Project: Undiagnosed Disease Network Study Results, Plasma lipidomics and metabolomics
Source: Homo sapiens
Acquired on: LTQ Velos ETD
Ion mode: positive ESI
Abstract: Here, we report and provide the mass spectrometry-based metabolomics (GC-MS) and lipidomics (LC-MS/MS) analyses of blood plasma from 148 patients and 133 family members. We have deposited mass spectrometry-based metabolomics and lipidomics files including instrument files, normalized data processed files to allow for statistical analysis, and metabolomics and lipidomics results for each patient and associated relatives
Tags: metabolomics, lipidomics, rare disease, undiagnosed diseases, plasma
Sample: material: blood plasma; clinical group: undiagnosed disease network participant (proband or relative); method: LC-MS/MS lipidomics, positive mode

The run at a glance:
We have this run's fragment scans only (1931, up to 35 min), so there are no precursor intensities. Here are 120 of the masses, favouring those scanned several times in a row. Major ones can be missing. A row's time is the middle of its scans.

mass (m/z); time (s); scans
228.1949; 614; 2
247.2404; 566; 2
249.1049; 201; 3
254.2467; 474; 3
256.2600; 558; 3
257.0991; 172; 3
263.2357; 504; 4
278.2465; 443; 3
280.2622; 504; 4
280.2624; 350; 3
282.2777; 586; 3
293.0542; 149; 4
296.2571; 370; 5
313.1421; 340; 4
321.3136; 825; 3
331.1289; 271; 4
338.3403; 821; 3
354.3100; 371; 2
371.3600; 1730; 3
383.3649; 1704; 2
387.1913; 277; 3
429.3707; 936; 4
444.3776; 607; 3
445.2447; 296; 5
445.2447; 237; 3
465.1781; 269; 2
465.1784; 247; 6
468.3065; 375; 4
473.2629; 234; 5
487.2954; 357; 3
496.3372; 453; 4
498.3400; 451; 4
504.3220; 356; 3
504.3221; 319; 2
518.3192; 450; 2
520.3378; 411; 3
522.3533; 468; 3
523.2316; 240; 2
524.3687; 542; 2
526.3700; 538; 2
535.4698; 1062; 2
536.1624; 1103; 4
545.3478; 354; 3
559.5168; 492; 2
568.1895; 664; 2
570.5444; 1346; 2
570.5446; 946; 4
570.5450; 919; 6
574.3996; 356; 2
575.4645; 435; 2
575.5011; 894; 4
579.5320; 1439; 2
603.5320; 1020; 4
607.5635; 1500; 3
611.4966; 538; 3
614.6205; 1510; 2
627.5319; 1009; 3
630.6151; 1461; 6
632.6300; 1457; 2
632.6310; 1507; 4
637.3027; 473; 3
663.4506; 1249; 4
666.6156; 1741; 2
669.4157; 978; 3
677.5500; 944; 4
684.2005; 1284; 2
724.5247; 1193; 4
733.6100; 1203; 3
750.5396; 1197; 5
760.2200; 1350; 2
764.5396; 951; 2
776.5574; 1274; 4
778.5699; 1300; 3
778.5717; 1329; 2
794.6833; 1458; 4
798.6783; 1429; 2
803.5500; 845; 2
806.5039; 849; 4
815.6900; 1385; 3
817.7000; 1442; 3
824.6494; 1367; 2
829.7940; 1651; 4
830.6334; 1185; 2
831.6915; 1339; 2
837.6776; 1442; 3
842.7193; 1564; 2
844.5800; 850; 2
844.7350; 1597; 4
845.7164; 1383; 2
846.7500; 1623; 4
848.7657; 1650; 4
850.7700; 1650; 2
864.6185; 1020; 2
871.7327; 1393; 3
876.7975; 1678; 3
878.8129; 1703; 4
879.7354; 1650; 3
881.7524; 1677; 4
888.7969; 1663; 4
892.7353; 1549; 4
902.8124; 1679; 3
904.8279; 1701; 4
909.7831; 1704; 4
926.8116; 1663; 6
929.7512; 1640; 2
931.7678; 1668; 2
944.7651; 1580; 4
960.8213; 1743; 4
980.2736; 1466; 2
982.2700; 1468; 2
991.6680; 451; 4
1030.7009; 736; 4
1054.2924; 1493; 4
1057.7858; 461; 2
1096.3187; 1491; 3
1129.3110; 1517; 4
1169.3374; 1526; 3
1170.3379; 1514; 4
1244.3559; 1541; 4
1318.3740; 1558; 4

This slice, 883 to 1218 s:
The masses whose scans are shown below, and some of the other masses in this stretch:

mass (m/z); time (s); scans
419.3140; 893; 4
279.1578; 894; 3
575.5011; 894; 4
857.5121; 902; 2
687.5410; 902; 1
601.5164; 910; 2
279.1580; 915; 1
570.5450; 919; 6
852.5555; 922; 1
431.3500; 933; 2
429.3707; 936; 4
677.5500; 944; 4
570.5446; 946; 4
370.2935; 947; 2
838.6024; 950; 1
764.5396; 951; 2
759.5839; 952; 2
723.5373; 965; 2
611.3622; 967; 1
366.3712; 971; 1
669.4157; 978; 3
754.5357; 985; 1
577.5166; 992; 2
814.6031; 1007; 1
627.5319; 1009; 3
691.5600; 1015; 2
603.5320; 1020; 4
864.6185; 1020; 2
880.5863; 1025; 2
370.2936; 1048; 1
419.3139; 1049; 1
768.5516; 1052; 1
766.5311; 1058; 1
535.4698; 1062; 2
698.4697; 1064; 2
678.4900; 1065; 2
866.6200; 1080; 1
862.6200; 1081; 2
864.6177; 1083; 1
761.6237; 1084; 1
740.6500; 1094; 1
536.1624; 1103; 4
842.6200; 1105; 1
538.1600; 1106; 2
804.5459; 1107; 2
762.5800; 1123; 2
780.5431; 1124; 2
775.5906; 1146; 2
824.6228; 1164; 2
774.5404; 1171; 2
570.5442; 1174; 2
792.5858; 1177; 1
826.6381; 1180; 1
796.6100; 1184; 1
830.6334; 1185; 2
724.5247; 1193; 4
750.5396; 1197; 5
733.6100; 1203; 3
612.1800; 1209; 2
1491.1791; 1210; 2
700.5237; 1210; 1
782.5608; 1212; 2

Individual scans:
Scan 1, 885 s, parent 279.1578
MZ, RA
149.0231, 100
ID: [M+H]+ of C16H22O4; a weak lead is Dibutyl phthalate, CCCCOC(=O)c1ccccc1C(=O)OCCCC or something close to it. Estimated probability 0.52. Class: Benzene and substituted derivatives.
Fragment ions: 149.0231 C8H5O3+

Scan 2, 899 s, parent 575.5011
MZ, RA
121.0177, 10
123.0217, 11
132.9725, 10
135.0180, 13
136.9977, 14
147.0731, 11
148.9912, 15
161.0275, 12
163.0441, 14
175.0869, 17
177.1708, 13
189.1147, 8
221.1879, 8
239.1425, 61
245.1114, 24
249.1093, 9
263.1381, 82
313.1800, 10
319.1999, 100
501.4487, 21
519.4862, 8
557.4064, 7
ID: The ion is C37H67O4+. A better scan would help confirm this. Much of the strong signal is not assigned to this ion.

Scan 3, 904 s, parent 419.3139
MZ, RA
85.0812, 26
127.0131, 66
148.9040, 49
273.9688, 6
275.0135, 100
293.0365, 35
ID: Tentative composition C26H43O4+. A better scan would help confirm this. Much of the strong signal is not assigned to this ion.

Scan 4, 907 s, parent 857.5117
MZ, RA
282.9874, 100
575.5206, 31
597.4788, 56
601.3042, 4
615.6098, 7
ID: The ion is C43H79NaO13P+. A better scan would help confirm this.

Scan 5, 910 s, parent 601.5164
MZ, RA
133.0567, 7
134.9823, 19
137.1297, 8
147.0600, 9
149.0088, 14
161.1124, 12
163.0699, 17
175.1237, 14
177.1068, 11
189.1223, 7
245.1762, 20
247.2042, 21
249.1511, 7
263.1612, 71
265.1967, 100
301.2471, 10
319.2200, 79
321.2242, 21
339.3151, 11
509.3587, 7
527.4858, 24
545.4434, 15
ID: Tentative composition C39H69O4+. A better scan would help confirm this.

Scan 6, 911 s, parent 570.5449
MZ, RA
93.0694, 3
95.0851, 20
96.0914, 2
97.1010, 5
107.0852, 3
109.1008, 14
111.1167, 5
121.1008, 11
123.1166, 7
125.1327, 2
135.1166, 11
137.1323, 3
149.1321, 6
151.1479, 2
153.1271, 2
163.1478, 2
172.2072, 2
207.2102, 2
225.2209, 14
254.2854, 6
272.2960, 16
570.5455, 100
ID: Small ions: 163.1478 C12H19+, 153.1271 C10H17O+, 151.1479 C11H19+, 149.1321 C11H17+, 137.1323 C10H17+, 135.1166 C10H15+, 125.1327 C9H17+, 123.1166 C9H15+, 121.1008 C9H13+, 111.1167 C8H15+, 109.1008 C8H13+, 107.0852 C8H11+, 97.1010 C7H13+, 95.0851 C7H11+, 93.0694 C7H9+.

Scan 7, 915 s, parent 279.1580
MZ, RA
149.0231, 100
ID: [M+H]+ of C16H22O4; a weak lead is Dibutyl phthalate, CCCCOC(=O)c1ccccc1C(=O)OCCCC or something close to it. Estimated probability 0.52. Class: Benzene and substituted derivatives.
Fragment ions: 149.0231 C8H5O3+

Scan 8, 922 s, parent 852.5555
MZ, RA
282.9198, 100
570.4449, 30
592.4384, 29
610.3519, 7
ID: Tentative composition C43H83NO13P+. Another ion of the same compound would help confirm this. Much of the strong signal is not assigned to this ion.

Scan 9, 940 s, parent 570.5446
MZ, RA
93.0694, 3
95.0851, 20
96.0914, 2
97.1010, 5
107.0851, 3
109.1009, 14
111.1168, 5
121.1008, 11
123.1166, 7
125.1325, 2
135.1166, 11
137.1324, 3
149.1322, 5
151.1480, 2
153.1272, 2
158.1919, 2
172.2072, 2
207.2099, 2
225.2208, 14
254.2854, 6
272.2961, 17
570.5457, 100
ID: Small ions: 153.1272 C10H17O+, 151.1480 C11H19+, 149.1322 C11H17+, 137.1324 C10H17+, 135.1166 C10H15+, 125.1325 C9H17+, 123.1166 C9H15+, 121.1008 C9H13+, 111.1168 C8H15+, 109.1009 C8H13+, 107.0851 C8H11+, 97.1010 C7H13+, 95.0851 C7H11+, 93.0694 C7H9+.

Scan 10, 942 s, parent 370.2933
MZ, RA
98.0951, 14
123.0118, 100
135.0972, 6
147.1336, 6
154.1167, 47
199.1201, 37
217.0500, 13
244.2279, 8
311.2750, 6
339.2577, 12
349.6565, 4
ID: Tentative composition C21H40NO4+. A better scan would help confirm this.

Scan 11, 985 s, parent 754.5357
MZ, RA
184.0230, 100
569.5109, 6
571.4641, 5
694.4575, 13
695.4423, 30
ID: A weak lead: PC 34:4, C42H76NO8P, [M+H]+. Another ion of the same compound would help confirm this. Estimated probability 0.70.
Fragment ions: 694.4575 C39H67O8P+• | 569.5109 C35H69O5+ | 184.0230 C7H6NO5+

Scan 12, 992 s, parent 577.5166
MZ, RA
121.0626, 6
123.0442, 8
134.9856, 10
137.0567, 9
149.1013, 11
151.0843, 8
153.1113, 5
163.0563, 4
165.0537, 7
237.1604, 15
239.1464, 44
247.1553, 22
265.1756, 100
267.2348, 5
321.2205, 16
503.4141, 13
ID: The ion is C37H69O4+. A better scan would help confirm this. Much of the strong signal is not assigned to this ion.

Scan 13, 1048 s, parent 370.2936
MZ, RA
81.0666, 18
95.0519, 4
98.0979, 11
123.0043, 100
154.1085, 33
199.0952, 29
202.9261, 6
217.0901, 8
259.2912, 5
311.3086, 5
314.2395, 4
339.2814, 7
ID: Tentative composition C21H40NO4+. A better scan would help confirm this.

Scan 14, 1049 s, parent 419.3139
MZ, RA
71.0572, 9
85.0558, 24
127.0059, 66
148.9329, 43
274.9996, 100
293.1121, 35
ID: Tentative composition C26H43O4+. A better scan would help confirm this. Much of the strong signal is not assigned to this ion.

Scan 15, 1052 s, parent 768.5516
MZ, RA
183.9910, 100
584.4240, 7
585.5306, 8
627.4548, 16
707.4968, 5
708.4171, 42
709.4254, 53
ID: Tentative composition C43H79NO8P+. A better scan would help confirm this. Much of the strong signal is not assigned to this ion.

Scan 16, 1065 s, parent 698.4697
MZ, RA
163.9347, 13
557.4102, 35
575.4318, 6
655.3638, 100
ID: The ion is C36H70NNaO8P+. A better scan would help confirm this. Much of the strong signal is not assigned to this ion.

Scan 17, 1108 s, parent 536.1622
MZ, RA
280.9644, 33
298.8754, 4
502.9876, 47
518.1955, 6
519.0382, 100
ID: Reads as siloxane background ion. A better scan would help confirm this. Estimated probability 0.93.

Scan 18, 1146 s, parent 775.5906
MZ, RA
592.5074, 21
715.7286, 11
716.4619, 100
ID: Tentative composition C42H84N2O8P+. Much of the strong signal is not assigned to this ion.

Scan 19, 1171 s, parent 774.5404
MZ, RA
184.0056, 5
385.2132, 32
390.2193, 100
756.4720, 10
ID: A weak lead: PE 40:6, C45H78NO8P, [M+H-H2O]+. Estimated probability 0.68.
Fragment ions: 385.2132 C20H34O5P+

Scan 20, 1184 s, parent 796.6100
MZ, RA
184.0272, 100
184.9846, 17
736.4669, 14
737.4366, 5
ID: Tentative composition C46H85NO7P+. What was isolated is the M+2 isotope of that ion. Estimated probability 0.61.

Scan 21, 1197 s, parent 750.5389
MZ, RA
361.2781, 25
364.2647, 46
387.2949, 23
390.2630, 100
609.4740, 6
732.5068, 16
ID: Tentative composition C43H77NO7P+. Estimated probability 0.79.
Fragment ions: 732.5068 C43H73O7P+• | 390.2630 C23H36NO4+

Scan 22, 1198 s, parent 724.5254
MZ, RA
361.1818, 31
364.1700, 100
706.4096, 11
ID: Tentative composition C41H75NO7P+. A better scan would help confirm this.

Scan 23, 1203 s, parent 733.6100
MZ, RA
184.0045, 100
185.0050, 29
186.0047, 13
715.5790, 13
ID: Tentative composition C41H84N2O6P+. What was isolated is the M+2 isotope of that ion.

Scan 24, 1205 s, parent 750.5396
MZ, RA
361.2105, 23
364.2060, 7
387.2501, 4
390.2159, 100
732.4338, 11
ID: The ion is C43H77NO7P+. A better scan would help confirm this. Estimated probability 0.98.
Fragment ions: 387.2501 C17H40O7P+ | 364.2060 C27H26N+

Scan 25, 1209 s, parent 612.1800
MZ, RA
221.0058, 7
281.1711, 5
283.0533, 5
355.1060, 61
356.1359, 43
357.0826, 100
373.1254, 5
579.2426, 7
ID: Formula candidates: C29H30N3O12+, score 0.12.

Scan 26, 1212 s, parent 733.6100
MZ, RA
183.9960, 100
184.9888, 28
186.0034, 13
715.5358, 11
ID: Tentative composition C41H84N2O6P+. What was isolated is the M+2 isotope of that ion.

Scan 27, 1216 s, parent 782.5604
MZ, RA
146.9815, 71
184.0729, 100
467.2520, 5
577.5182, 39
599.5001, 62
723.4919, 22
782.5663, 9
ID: The ion is C42H82NNaO8P+. Estimated probability 0.97.
Fragment ions: 782.5663 C42H82NNaO8P+ precursor | 723.4919 C39H73NaO8P+ (C3H9N lost) | 577.5182 C37H69O4+ | 467.2520 C23H41NaO6P+ | 146.9815 C2H5NaO4P+

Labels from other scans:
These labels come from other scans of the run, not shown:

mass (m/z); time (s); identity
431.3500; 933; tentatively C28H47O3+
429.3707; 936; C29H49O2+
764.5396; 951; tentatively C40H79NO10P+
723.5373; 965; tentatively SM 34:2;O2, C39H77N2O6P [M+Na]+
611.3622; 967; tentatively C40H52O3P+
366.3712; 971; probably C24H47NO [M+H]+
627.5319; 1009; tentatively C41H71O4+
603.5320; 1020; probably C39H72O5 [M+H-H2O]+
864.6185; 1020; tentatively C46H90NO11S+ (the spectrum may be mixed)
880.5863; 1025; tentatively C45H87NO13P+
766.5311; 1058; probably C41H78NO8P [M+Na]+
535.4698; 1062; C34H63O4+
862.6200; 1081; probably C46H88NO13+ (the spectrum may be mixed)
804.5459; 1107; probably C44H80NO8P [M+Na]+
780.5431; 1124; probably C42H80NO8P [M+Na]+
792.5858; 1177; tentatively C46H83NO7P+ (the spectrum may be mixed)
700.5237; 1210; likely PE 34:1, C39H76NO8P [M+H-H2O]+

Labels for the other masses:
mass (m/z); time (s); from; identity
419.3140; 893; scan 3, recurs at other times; tentatively C26H43O4+ (the spectrum may be mixed) (perhaps background, or a peak's tail)
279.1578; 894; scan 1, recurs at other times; tentatively Dibutyl phthalate or an isomer, C16H22O4 [M+H]+, usually a lab contaminant (perhaps background, or a peak's tail)
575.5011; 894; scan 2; probably C37H67O4+ (the spectrum may be mixed)
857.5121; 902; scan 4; probably C43H79NaO13P+
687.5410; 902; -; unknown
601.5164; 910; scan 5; tentatively C39H69O4+
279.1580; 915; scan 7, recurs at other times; tentatively Dibutyl phthalate or an isomer, C16H22O4 [M+H]+, usually a lab contaminant (perhaps background, or a peak's tail)
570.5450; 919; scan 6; unknown
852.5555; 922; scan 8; tentatively C43H83NO13P+ (the spectrum may be mixed)
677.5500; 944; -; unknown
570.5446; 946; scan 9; unknown
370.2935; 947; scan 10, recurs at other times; tentatively C21H40NO4+ (perhaps background, or a peak's tail)
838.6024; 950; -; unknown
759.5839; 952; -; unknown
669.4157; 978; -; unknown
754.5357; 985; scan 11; tentatively PC 34:4, C42H76NO8P [M+H]+
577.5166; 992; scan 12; probably C37H69O4+ (the spectrum may be mixed)
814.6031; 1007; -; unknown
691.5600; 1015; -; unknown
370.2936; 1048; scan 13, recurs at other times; tentatively C21H40NO4+ (perhaps background, or a peak's tail)
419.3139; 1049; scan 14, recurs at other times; tentatively C26H43O4+ (the spectrum may be mixed) (perhaps background, or a peak's tail)
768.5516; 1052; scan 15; tentatively C43H79NO8P+ (the spectrum may be mixed)
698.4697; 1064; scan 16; probably C36H70NNaO8P+ (the spectrum may be mixed)
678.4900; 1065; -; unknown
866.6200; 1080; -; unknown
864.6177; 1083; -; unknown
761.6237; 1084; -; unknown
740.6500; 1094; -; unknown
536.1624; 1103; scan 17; probably a siloxane background ion
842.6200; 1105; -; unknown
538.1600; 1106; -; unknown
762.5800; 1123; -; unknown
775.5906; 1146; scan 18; tentatively C42H84N2O8P+ (the spectrum may be mixed)
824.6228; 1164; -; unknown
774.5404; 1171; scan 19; tentatively PE 40:6, C45H78NO8P [M+H-H2O]+
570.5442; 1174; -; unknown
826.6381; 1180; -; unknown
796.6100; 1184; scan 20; perhaps an isotope peak of C46H85NO7P+
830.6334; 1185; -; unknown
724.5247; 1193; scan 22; tentatively C41H75NO7P+
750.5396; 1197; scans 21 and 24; tentatively C43H77NO7P+
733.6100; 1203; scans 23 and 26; perhaps an isotope peak of C41H84N2O6P+
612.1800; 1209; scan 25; unknown
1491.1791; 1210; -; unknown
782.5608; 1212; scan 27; C42H82NNaO8P+